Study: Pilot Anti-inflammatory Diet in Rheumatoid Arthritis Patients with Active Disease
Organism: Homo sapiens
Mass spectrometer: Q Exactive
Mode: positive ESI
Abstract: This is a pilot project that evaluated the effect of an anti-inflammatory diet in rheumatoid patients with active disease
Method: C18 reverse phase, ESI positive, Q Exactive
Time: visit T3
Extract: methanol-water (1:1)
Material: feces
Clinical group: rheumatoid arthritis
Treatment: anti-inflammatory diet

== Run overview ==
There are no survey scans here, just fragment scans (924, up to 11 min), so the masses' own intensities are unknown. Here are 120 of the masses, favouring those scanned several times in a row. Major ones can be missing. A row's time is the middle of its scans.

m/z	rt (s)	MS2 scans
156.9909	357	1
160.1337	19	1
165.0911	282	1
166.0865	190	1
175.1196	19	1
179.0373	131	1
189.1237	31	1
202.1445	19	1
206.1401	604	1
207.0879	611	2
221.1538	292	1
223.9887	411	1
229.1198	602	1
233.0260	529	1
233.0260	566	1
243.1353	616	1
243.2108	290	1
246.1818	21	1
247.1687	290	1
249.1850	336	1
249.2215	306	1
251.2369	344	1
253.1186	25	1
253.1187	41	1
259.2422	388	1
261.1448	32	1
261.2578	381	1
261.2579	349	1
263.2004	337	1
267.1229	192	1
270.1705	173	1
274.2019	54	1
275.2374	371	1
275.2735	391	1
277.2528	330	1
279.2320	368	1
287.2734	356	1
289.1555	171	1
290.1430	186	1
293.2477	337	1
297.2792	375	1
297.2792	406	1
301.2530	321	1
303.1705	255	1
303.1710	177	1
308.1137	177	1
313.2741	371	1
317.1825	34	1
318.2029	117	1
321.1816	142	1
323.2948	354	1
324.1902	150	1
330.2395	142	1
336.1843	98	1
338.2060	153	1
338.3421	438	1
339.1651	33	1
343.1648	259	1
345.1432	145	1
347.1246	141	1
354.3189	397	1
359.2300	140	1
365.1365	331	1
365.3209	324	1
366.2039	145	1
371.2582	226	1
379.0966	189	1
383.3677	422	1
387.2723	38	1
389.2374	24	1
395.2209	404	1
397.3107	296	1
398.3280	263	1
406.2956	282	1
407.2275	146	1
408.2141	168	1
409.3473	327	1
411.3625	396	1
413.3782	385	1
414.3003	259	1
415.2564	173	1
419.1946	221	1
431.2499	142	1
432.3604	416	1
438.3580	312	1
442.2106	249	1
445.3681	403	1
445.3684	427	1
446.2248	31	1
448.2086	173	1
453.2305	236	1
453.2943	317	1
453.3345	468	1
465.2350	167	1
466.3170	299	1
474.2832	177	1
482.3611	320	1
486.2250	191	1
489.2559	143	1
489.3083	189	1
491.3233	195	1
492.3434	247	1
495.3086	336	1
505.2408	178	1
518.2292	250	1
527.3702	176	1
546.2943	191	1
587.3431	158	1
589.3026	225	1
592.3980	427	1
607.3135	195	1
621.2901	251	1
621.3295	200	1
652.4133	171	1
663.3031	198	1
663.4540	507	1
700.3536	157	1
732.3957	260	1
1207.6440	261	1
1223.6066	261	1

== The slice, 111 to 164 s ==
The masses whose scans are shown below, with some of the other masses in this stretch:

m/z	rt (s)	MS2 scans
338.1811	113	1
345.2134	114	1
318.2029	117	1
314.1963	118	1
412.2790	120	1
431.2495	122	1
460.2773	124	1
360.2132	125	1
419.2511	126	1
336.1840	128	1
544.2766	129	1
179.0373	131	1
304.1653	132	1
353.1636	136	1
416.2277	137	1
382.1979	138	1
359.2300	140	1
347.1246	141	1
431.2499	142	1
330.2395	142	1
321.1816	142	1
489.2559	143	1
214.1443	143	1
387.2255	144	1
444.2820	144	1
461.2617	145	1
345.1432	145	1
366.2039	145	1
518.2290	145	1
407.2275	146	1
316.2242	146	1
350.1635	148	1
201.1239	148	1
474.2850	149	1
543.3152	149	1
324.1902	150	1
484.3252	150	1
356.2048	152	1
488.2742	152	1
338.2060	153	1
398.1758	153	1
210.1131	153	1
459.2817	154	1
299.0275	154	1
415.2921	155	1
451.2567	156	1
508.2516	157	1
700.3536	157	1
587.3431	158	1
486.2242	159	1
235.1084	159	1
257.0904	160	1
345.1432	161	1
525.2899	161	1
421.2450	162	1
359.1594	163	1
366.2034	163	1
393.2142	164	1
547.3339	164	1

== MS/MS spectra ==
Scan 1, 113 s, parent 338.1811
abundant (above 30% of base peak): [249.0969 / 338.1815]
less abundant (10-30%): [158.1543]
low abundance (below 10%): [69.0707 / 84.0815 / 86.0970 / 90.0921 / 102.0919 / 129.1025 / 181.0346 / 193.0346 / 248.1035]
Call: Low-mass fragments fit 102.0919 C5H12NO+, 86.0970 C5H12N+. No confident formula. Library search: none.

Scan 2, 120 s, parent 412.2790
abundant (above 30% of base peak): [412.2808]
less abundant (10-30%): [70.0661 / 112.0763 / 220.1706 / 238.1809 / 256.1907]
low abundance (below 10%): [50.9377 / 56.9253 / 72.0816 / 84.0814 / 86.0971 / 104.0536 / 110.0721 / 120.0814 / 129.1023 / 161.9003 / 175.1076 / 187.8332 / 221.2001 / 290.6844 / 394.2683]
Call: Losses from the precursor: H2O to 394.2683. Low-mass fragments fit 120.0814 C8H10N+, 112.0763 C6H10NO+, 86.0971 C5H12N+, 84.0814 C5H10N+, 72.0816 C4H10N+, 70.0661 C4H8N+. No confident formula. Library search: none.

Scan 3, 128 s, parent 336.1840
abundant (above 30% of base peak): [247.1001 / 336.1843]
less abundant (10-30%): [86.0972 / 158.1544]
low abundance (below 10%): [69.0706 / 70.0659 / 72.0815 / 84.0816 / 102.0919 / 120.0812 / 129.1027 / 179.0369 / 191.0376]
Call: Neutral formula C18H26ClN3O ([M+H]+); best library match Hydroxychloroquine, SMILES CCN(CCO)CCCC(C)Nc1ccnc2cc(Cl)ccc12. (Quinolines and derivatives).
Fragment ions:
- 336.1843: C18H27ClN3O+ precursor
- 247.1001: C14H16ClN2+ from *CCCC(C)Nc1ccnc2cc(Cl)ccc12
- 191.0376: C10H8ClN2+
- 179.0369: C9H8ClN2+ from *Nc1ccnc2cc(Cl)ccc12
- 158.1544: C9H20NO+ from *C(C)CCCN(CC)CCO
- 102.0919: C5H12NO+ from *CN(CC)CCO
- 84.0816: C5H10N+
- 69.0706: C5H9+

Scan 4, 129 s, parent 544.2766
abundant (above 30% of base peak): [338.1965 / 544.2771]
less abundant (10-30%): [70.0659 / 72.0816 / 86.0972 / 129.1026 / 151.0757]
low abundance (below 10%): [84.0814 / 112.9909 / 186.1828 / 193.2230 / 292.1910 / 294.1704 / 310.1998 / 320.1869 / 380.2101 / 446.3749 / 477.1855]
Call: Low-mass fragments fit 129.1026 C6H13N2O+, 86.0972 C5H12N+, 84.0814 C5H10N+, 72.0816 C4H10N+, 70.0659 C4H8N+. No confident formula. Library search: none.

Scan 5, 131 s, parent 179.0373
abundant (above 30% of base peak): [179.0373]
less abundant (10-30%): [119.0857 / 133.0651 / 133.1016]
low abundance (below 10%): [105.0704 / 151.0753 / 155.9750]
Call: No confident formula. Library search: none.

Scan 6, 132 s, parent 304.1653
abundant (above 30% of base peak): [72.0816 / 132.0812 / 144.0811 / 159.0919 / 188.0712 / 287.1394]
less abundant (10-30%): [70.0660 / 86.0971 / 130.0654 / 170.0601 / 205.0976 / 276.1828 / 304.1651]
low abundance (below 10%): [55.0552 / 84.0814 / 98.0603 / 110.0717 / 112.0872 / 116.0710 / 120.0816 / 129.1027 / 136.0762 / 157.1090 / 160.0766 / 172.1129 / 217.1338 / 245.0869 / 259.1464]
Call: [M+H]+ of C16H21N3O3; probably Val-trp, CC(C)C(N)C(=O)NC(Cc1c[nH]c2ccccc12)C(=O)O or a near isomer. Likely class: Carboxylic acids and derivatives.
Fragment ions:
- 304.1651: C16H22N3O3+ precursor
- 287.1394: C16H19N2O3+
- 205.0976: C11H13N2O2+
- 188.0712: C11H10NO2+
- 170.0601: C11H8NO+
- 159.0919: C10H11N2+
- 144.0811: C10H10N+
- 136.0762: C8H10NO+
- 132.0812: C9H10N+
- 130.0654: C9H8N+
- 129.1027: C6H13N2O+
- 120.0816: C8H10N+
- 116.0710: C5H10NO2+
- 110.0717: C5H8N3+
- 86.0971: C5H12N+
- 84.0814: C5H10N+
- 72.0816: C4H10N+
- 70.0660: C4H8N+
- 55.0552: C4H7+

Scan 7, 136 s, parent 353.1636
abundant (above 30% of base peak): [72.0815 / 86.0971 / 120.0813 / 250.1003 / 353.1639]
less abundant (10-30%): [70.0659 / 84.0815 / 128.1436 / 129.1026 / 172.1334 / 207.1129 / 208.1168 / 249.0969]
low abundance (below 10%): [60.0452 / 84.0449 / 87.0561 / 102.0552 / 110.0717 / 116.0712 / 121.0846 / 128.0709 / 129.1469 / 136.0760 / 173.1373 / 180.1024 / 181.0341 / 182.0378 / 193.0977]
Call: Low-mass fragments fit 136.0760 C8H10NO+, 129.1026 C6H13N2O+, 128.1436 C8H18N+, 128.0709 C6H10NO2+, 120.0813 C8H10N+, 116.0712 C5H10NO2+, 110.0717 C5H8N3+, 102.0552 C4H8NO2+, 87.0561 C3H7N2O+, 86.0971 C5H12N+, 84.0815 C5H10N+, 84.0449 C4H6NO+, 72.0815 C4H10N+, 70.0659 C4H8N+, 60.0452 C2H6NO+. No confident formula. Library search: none.

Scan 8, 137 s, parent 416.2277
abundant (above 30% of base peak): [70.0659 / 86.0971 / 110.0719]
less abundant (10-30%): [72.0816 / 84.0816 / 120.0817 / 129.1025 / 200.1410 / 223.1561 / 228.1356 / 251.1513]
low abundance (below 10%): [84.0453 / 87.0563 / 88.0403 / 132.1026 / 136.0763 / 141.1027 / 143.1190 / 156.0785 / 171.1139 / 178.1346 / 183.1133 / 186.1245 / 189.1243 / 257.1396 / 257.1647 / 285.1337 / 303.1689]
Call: [M+H]+ of C21H29N5O4; a weak lead is CCC(C)C(N)C(=O)NC(Cc1cnc[nH]1)C(=O)NC(Cc1ccccc1)C(=O)O or something close to it. Likely class: Polypeptides.
Chance of each structure for C21H29N5O4 [M+H]+:
- CCC(C)C(N)C(=O)NC(Cc1cnc[nH]1)C(=O)NC(Cc1ccccc1)C(=O)O (0.18)
- CC(C)CC(N)C(=O)NC(Cc1cnc[nH]1)C(=O)NC(Cc1ccccc1)C(=O)O (0.04)
- something else (0.78)
Fragment ions:
- 257.1396: C14H17N4O+
- 251.1513: C12H19N4O2+
- 228.1356: C10H18N3O3+
- 223.1561: C11H19N4O+
- 200.1410: C9H18N3O2+
- 189.1243: C8H17N2O3+
- 186.1245: C8H16N3O2+
- 183.1133: C9H15N2O2+
- 178.1346: C10H16N3+
- 171.1139: C8H15N2O2+
- 143.1190: C7H15N2O+
- 141.1027: C7H13N2O+
- 136.0763: C8H10NO+
- 132.1026: C6H14NO2+
- 129.1025: C6H13N2O+
- 120.0817: C8H10N+
- 110.0719: C5H8N3+
- 88.0403: C3H6NO2+
- 87.0563: C3H7N2O+
- 86.0971: C5H12N+
- 84.0816: C5H10N+
- 84.0453: C4H6NO+
- 72.0816: C4H10N+
- 70.0659: C4H8N+

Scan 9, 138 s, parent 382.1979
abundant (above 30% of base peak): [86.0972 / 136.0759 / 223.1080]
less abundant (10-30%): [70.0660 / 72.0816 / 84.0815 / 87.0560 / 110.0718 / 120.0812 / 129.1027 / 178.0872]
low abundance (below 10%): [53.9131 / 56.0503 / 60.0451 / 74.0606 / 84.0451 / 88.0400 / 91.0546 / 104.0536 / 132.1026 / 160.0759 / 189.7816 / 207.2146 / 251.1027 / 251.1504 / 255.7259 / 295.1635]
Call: [M+H]+ of C18H27N3O6; a weak lead is Ser-Tyr-Ile, CCC(C)C(NC(=O)C(Cc1ccc(O)cc1)NC(=O)C(N)CO)C(=O)O or something close to it.
Chance of each structure for C18H27N3O6 [M+H]+:
- Ser-Tyr-Ile, CCC(C)C(NC(=O)C(Cc1ccc(O)cc1)NC(=O)C(N)CO)C(=O)O (0.17)
- Ser-Tyr-Leu, CC(C)CC(NC(=O)C(Cc1ccc(O)cc1)NC(=O)C(N)CO)C(=O)O (0.13)
- something else (0.70)
Fragment ions:
- 251.1504: C11H23O6+
- 251.1027: C12H15N2O4+
- 223.1080: C11H15N2O3+
- 178.0872: C10H12NO2+
- 160.0759: C10H10NO+
- 136.0759: C8H10NO+
- 132.1026: C6H14NO2+
- 129.1027: C6H13N2O+
- 120.0812: C8H10N+
- 110.0718: C5H8N3+
- 87.0560: C3H7N2O+
- 86.0972: C5H12N+
- 84.0815: C5H10N+
- 84.0451: C4H6NO+
- 72.0816: C4H10N+
- 70.0660: C4H8N+
- 60.0451: C2H6NO+
- 56.0503: C3H6N+

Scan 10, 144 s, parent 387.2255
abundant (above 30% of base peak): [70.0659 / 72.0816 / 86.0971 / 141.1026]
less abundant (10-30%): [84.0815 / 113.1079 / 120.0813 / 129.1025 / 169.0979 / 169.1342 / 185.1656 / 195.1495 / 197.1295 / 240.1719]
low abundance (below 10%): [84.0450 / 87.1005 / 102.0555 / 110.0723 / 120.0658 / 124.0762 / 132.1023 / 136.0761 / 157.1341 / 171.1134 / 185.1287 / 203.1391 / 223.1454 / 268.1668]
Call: Low-mass fragments fit 171.1134 C8H15N2O2+, 169.1342 C9H17N2O+, 169.0979 C8H13N2O2+, 157.1341 C8H17N2O+, 141.1026 C7H13N2O+, 136.0761 C8H10NO+, 132.1023 C6H14NO2+, 129.1025 C6H13N2O+, 120.0813 C8H10N+, 113.1079 C6H13N2+, 102.0555 C4H8NO2+, 86.0971 C5H12N+, 84.0815 C5H10N+, 84.0450 C4H6NO+, 72.0816 C4H10N+, 70.0659 C4H8N+. No confident formula. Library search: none.

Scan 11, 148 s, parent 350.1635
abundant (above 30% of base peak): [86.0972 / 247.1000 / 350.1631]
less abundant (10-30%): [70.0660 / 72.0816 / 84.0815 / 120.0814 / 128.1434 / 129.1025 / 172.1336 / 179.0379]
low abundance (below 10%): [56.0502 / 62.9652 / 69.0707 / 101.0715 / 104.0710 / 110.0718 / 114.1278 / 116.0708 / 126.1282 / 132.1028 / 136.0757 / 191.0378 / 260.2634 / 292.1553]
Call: Likely formula C18H24ClN3O2 ([M+H]+, ion C18H25ClN3O2+).
Chance of each structure for C18H24ClN3O2 [M+H]+:
- CCN(CCCC(C)Nc1ccnc2cc(Cl)ccc12)CC(=O)O (in silico) (0.12)
- CCN(CCCC(C)Nc1ccnc2cccc(Cl)c12)CC(=O)O (in silico) (0.04)
- something else (0.84)
Fragment ions:
- 350.1631: C18H25ClN3O2+ precursor
- 247.1000: C14H16ClN2+
- 179.0379: C9H8ClN2+
- 172.1336: C9H18NO2+
- 136.0757: C8H10NO+
- 129.1025: C6H13N2O+
- 128.1434: C8H18N+
- 120.0814: C8H10N+
- 116.0708: C5H10NO2+
- 114.1278: C7H16N+
- 110.0718: C5H8N3+
- 101.0715: C4H9N2O+
- 86.0972: C5H12N+
- 84.0815: C5H10N+
- 72.0816: C4H10N+
- 70.0660: C4H8N+
- 69.0707: C5H9+

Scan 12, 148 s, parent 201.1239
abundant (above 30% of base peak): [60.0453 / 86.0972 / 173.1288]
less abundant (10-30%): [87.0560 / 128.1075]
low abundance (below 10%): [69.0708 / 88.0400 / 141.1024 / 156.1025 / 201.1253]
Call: Likely formula C9H16N2O3 ([M+H]+, ion C9H17N2O3+). Likely class: Carboxylic acids and derivatives.
Chance of each structure for C9H16N2O3 [M+H]+:
- Cyclo-(Ile-Ser), CCC(C)C1NC(=O)C(CO)NC1=O (0.27)
- CC(C)CC1N=C(O)C(CO)N=C1O (0.19)
- something else (0.54)
Fragment ions:
- 201.1253: C9H17N2O3+ precursor
- 173.1288: C8H17N2O2+
- 156.1025: C8H14NO2+
- 128.1075: C7H14NO+
- 87.0560: C3H7N2O+
- 86.0972: C5H12N+
- 69.0708: C5H9+
- 60.0453: C2H6NO+

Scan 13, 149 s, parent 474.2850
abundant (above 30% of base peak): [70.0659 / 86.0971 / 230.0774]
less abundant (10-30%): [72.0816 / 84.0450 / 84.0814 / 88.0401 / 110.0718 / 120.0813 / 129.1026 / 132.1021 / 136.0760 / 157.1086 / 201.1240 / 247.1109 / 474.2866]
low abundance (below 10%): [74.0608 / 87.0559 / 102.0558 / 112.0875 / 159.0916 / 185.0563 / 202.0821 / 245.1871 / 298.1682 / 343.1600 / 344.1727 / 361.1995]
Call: Likely formula C23H35N7O4 ([M+H]+, ion C23H36N7O4+).
Fragment ions:
- 474.2866: C23H36N7O4+ precursor
- 361.1995: C17H25N6O3+
- 344.1727: C17H22N5O3+
- 298.1682: C16H20N5O+
- 247.1109: C16H13N3+•
- 245.1871: C12H25N2O3+
- 230.0774: C6H10N6O4+•
- 202.0821: C7H12N3O4+
- 201.1240: C9H17N2O3+
- 185.0563: C7H9N2O4+
- 159.0916: C10H11N2+
- 157.1086: C6H13N4O+
- 136.0760: C8H10NO+
- 132.1021: C6H14NO2+
- 129.1026: C6H13N2O+
- 120.0813: C8H10N+
- 112.0875: C5H10N3+
- 110.0718: C5H8N3+
- 102.0558: C4H8NO2+
- 88.0401: C3H6NO2+
- 87.0559: C3H7N2O+
- 86.0971: C5H12N+
- 84.0814: C5H10N+
- 84.0450: C4H6NO+
- 74.0608: C3H8NO+
- 72.0816: C4H10N+
- 70.0659: C4H8N+

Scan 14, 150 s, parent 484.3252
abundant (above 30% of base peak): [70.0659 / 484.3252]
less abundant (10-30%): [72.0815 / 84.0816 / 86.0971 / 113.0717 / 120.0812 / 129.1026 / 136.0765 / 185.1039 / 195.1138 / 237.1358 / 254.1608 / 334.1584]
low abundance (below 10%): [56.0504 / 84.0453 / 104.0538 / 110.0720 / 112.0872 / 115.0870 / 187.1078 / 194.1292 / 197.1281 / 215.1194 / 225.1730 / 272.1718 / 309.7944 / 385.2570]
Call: Low-mass fragments fit 136.0765 C8H10NO+, 129.1026 C6H13N2O+, 120.0812 C8H10N+, 115.0870 C5H11N2O+, 113.0717 C5H9N2O+, 112.0872 C5H10N3+, 86.0971 C5H12N+, 84.0816 C5H10N+, 84.0453 C4H6NO+, 72.0815 C4H10N+, 70.0659 C4H8N+, 56.0504 C3H6N+. No confident formula. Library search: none.

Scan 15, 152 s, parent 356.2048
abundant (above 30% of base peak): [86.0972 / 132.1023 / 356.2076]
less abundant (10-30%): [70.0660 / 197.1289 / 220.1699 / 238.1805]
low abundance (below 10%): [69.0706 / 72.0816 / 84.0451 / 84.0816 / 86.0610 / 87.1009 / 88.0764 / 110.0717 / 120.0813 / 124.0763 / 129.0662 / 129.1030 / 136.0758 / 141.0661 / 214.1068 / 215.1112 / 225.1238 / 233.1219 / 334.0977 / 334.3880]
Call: Low-mass fragments fit 132.1023 C6H14NO2+, 129.1030 C6H13N2O+, 120.0813 C8H10N+, 88.0764 C4H10NO+, 86.0972 C5H12N+, 84.0816 C5H10N+, 84.0451 C4H6NO+, 72.0816 C4H10N+, 70.0660 C4H8N+. Ranked ion formulas (unconfirmed): C16H31NNaO6+, score 0.09. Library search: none.

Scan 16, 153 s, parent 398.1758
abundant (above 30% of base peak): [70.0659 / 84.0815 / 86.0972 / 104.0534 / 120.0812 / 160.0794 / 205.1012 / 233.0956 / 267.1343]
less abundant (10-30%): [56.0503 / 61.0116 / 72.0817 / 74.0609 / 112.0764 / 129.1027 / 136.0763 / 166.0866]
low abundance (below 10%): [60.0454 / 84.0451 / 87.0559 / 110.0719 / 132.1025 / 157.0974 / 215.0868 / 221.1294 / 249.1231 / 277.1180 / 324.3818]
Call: Low-mass fragments fit 136.0763 C8H10NO+, 132.1025 C6H14NO2+, 129.1027 C6H13N2O+, 120.0812 C8H10N+, 112.0764 C6H10NO+, 110.0719 C5H8N3+, 87.0559 C3H7N2O+, 86.0972 C5H12N+, 84.0815 C5H10N+, 84.0451 C4H6NO+, 74.0609 C3H8NO+, 72.0817 C4H10N+, 70.0659 C4H8N+, 56.0503 C3H6N+. No confident formula. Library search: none.

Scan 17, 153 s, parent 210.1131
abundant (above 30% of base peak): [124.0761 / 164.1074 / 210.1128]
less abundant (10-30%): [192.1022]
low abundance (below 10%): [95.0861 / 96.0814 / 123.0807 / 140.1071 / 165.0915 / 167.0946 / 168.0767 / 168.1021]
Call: Likely formula C11H15NO3 ([M+H]+, ion C11H16NO3+).
Fragment ions:
- 210.1128: C11H16NO3+ precursor
- 192.1022: C11H14NO2+
- 168.1021: C9H14NO2+
- 165.0915: C10H13O2+
- 164.1074: C10H14NO+
- 124.0761: C7H10NO+
- 123.0807: C8H11O+
- 96.0814: C6H10N+
- 95.0861: C7H11+

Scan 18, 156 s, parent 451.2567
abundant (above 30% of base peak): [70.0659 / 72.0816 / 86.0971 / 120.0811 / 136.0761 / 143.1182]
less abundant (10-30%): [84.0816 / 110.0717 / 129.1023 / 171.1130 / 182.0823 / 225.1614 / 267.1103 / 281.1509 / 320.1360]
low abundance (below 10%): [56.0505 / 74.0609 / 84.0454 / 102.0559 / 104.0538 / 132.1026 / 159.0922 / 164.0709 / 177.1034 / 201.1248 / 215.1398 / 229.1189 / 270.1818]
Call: Low-mass fragments fit 159.0922 C10H11N2+, 143.1182 C7H15N2O+, 136.0761 C8H10NO+, 132.1026 C6H14NO2+, 120.0811 C8H10N+, 110.0717 C5H8N3+, 102.0559 C4H8NO2+, 86.0971 C5H12N+, 84.0816 C5H10N+, 84.0454 C4H6NO+, 74.0609 C3H8NO+, 72.0816 C4H10N+, 70.0659 C4H8N+. No confident formula. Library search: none.

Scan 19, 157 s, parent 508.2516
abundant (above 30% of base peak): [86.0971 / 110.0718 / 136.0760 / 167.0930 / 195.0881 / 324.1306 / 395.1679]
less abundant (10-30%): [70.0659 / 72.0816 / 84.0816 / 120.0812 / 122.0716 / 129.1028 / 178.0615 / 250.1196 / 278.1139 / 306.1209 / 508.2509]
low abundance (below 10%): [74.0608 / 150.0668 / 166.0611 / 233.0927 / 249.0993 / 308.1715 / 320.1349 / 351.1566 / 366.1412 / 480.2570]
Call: Low-mass fragments fit 166.0611 C7H8N3O2+, 136.0760 C8H10NO+, 129.1028 C6H13N2O+, 122.0716 C6H8N3+, 120.0812 C8H10N+, 110.0718 C5H8N3+, 86.0971 C5H12N+, 84.0816 C5H10N+, 72.0816 C4H10N+, 70.0659 C4H8N+. Ranked ion formulas (unconfirmed): C22H34N7O7+, score 0.10. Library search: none.

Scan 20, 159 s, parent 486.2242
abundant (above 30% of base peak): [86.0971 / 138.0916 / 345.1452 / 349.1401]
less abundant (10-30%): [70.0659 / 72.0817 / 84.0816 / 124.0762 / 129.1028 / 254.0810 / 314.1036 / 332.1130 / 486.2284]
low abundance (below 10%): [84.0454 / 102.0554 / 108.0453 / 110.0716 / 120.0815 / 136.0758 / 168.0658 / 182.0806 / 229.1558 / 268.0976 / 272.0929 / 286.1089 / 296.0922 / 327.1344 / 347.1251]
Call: Best ion formula, uncertain: C25H32N3O7+.
Fragment ions:
- 486.2284: C25H32N3O7+ precursor
- 349.1401: C17H21N2O6+
- 347.1251: C17H19N2O6+
- 345.1452: C18H21N2O5+
- 332.1130: C17H18NO6+
- 327.1344: C18H19N2O4+
- 314.1036: C17H16NO5+
- 296.0922: C17H14NO4+
- 286.1089: C16H16NO4+
- 272.0929: C15H14NO4+
- 268.0976: C16H14NO3+
- 254.0810: C15H12NO3+
- 229.1558: C11H21N2O3+
- 168.0658: C8H10NO3+
- 138.0916: C8H12NO+
- 136.0758: C8H10NO+
- 129.1028: C6H13N2O+
- 124.0762: C7H10NO+
- 120.0815: C8H10N+
- 110.0716: C5H8N3+
- 108.0453: C6H6NO+
- 102.0554: C4H8NO2+
- 86.0971: C5H12N+
- 84.0816: C5H10N+
- 84.0454: C4H6NO+
- 72.0817: C4H10N+
- 70.0659: C4H8N+

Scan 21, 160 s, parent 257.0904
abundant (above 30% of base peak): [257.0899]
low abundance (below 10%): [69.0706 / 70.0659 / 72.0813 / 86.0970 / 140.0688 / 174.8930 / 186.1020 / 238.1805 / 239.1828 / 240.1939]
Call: The ion is C12H14N2NaO3+. Another ion of the same compound would help confirm this.

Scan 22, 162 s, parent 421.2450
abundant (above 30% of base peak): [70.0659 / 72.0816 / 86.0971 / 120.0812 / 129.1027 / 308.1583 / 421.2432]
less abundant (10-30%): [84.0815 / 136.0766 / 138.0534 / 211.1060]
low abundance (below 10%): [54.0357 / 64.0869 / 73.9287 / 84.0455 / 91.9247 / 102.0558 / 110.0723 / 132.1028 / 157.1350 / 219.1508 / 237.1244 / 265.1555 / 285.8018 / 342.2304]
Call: Likely formula C19H34N4O5 ([M+Na]+, ion C19H34N4NaO5+).
Chance of each structure for C19H34N4O5 [M+Na]+:
- Ile-Gly-Leu-Pro, CCC(C)C(N)C(=O)NCC(=O)NC(CC(C)C)C(=O)N1CCCC1C(=O)O (0.07)
- CCC(C)C(N)C(=O)NCC(=O)NC(C(=O)N1CCCC1C(=O)O)C(C)CC (in silico) (0.06)
- CCC(C)C(NC(=O)CNC(=O)C(N)CC(C)C)C(=O)N1CCCC1C(=O)O (in silico) (0.03)
- something else (0.84)
Fragment ions:
- 421.2432: C19H34N4NaO5+ precursor
- 308.1583: C13H23N3NaO4+
- 265.1555: C14H21N2O3+
- 237.1244: C12H17N2O3+
- 219.1508: C13H19N2O+
- 211.1060: C8H16N2NaO3+
- 157.1350: C8H17N2O+
- 138.0534: C5H9NNaO2+
- 136.0766: C8H10NO+
- 132.1028: C6H14NO2+
- 129.1027: C6H13N2O+
- 120.0812: C8H10N+
- 110.0723: C5H8N3+
- 102.0558: C4H8NO2+
- 86.0971: C5H12N+
- 84.0815: C5H10N+
- 84.0455: C4H6NO+
- 72.0816: C4H10N+
- 70.0659: C4H8N+

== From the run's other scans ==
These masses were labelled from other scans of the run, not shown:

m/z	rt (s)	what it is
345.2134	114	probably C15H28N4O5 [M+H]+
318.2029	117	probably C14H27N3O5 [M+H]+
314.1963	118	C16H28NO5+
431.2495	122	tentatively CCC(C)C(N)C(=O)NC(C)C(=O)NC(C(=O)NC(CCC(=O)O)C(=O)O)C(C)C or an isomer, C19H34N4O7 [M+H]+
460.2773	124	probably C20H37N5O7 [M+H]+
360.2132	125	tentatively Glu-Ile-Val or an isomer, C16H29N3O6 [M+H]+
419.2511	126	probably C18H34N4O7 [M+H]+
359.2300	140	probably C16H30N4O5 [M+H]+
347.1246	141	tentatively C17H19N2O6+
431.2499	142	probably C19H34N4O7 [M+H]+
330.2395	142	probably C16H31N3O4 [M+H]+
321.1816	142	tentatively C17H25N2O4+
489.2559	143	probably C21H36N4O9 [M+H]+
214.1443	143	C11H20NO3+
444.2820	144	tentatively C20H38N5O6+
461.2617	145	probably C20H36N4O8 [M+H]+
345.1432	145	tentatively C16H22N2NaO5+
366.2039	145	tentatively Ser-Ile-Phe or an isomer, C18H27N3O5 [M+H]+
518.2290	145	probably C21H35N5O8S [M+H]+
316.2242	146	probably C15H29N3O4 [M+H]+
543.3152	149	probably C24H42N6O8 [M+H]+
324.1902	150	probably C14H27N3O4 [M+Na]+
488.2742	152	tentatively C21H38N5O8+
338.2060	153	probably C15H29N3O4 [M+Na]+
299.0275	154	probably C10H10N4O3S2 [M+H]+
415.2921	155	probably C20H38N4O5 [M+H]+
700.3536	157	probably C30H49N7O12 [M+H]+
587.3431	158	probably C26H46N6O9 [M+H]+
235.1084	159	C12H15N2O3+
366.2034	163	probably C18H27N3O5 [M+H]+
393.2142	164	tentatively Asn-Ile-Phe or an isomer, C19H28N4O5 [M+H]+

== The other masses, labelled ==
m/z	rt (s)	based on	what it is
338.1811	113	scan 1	unlabelled
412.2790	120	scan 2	unlabelled
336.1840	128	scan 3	putatively Hydroxychloroquine, C18H26ClN3O [M+H]+
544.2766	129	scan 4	unlabelled
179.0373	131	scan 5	unlabelled
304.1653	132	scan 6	likely Val-trp or an isomer, C16H21N3O3 [M+H]+
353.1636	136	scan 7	unlabelled
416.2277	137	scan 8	tentatively CCC(C)C(N)C(=O)NC(Cc1cnc[nH]1)C(=O)NC(Cc1ccccc1)C(=O)O or an isomer, C21H29N5O4 [M+H]+
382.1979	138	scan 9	tentatively Ser-Tyr-Ile or an isomer, C18H27N3O6 [M+H]+
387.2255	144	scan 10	unlabelled
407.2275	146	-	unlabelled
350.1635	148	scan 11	probably C18H24ClN3O2 [M+H]+
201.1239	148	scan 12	probably C9H16N2O3 [M+H]+
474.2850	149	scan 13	probably C23H35N7O4 [M+H]+
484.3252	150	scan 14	unlabelled
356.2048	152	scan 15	unlabelled
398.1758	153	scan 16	unlabelled
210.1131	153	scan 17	probably C11H15NO3 [M+H]+
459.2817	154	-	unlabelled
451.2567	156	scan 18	unlabelled
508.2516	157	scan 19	unlabelled
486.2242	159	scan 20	tentatively C25H32N3O7+
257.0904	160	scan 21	probably C12H14N2NaO3+
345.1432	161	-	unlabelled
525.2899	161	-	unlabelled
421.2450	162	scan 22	probably C19H34N4O5 [M+Na]+
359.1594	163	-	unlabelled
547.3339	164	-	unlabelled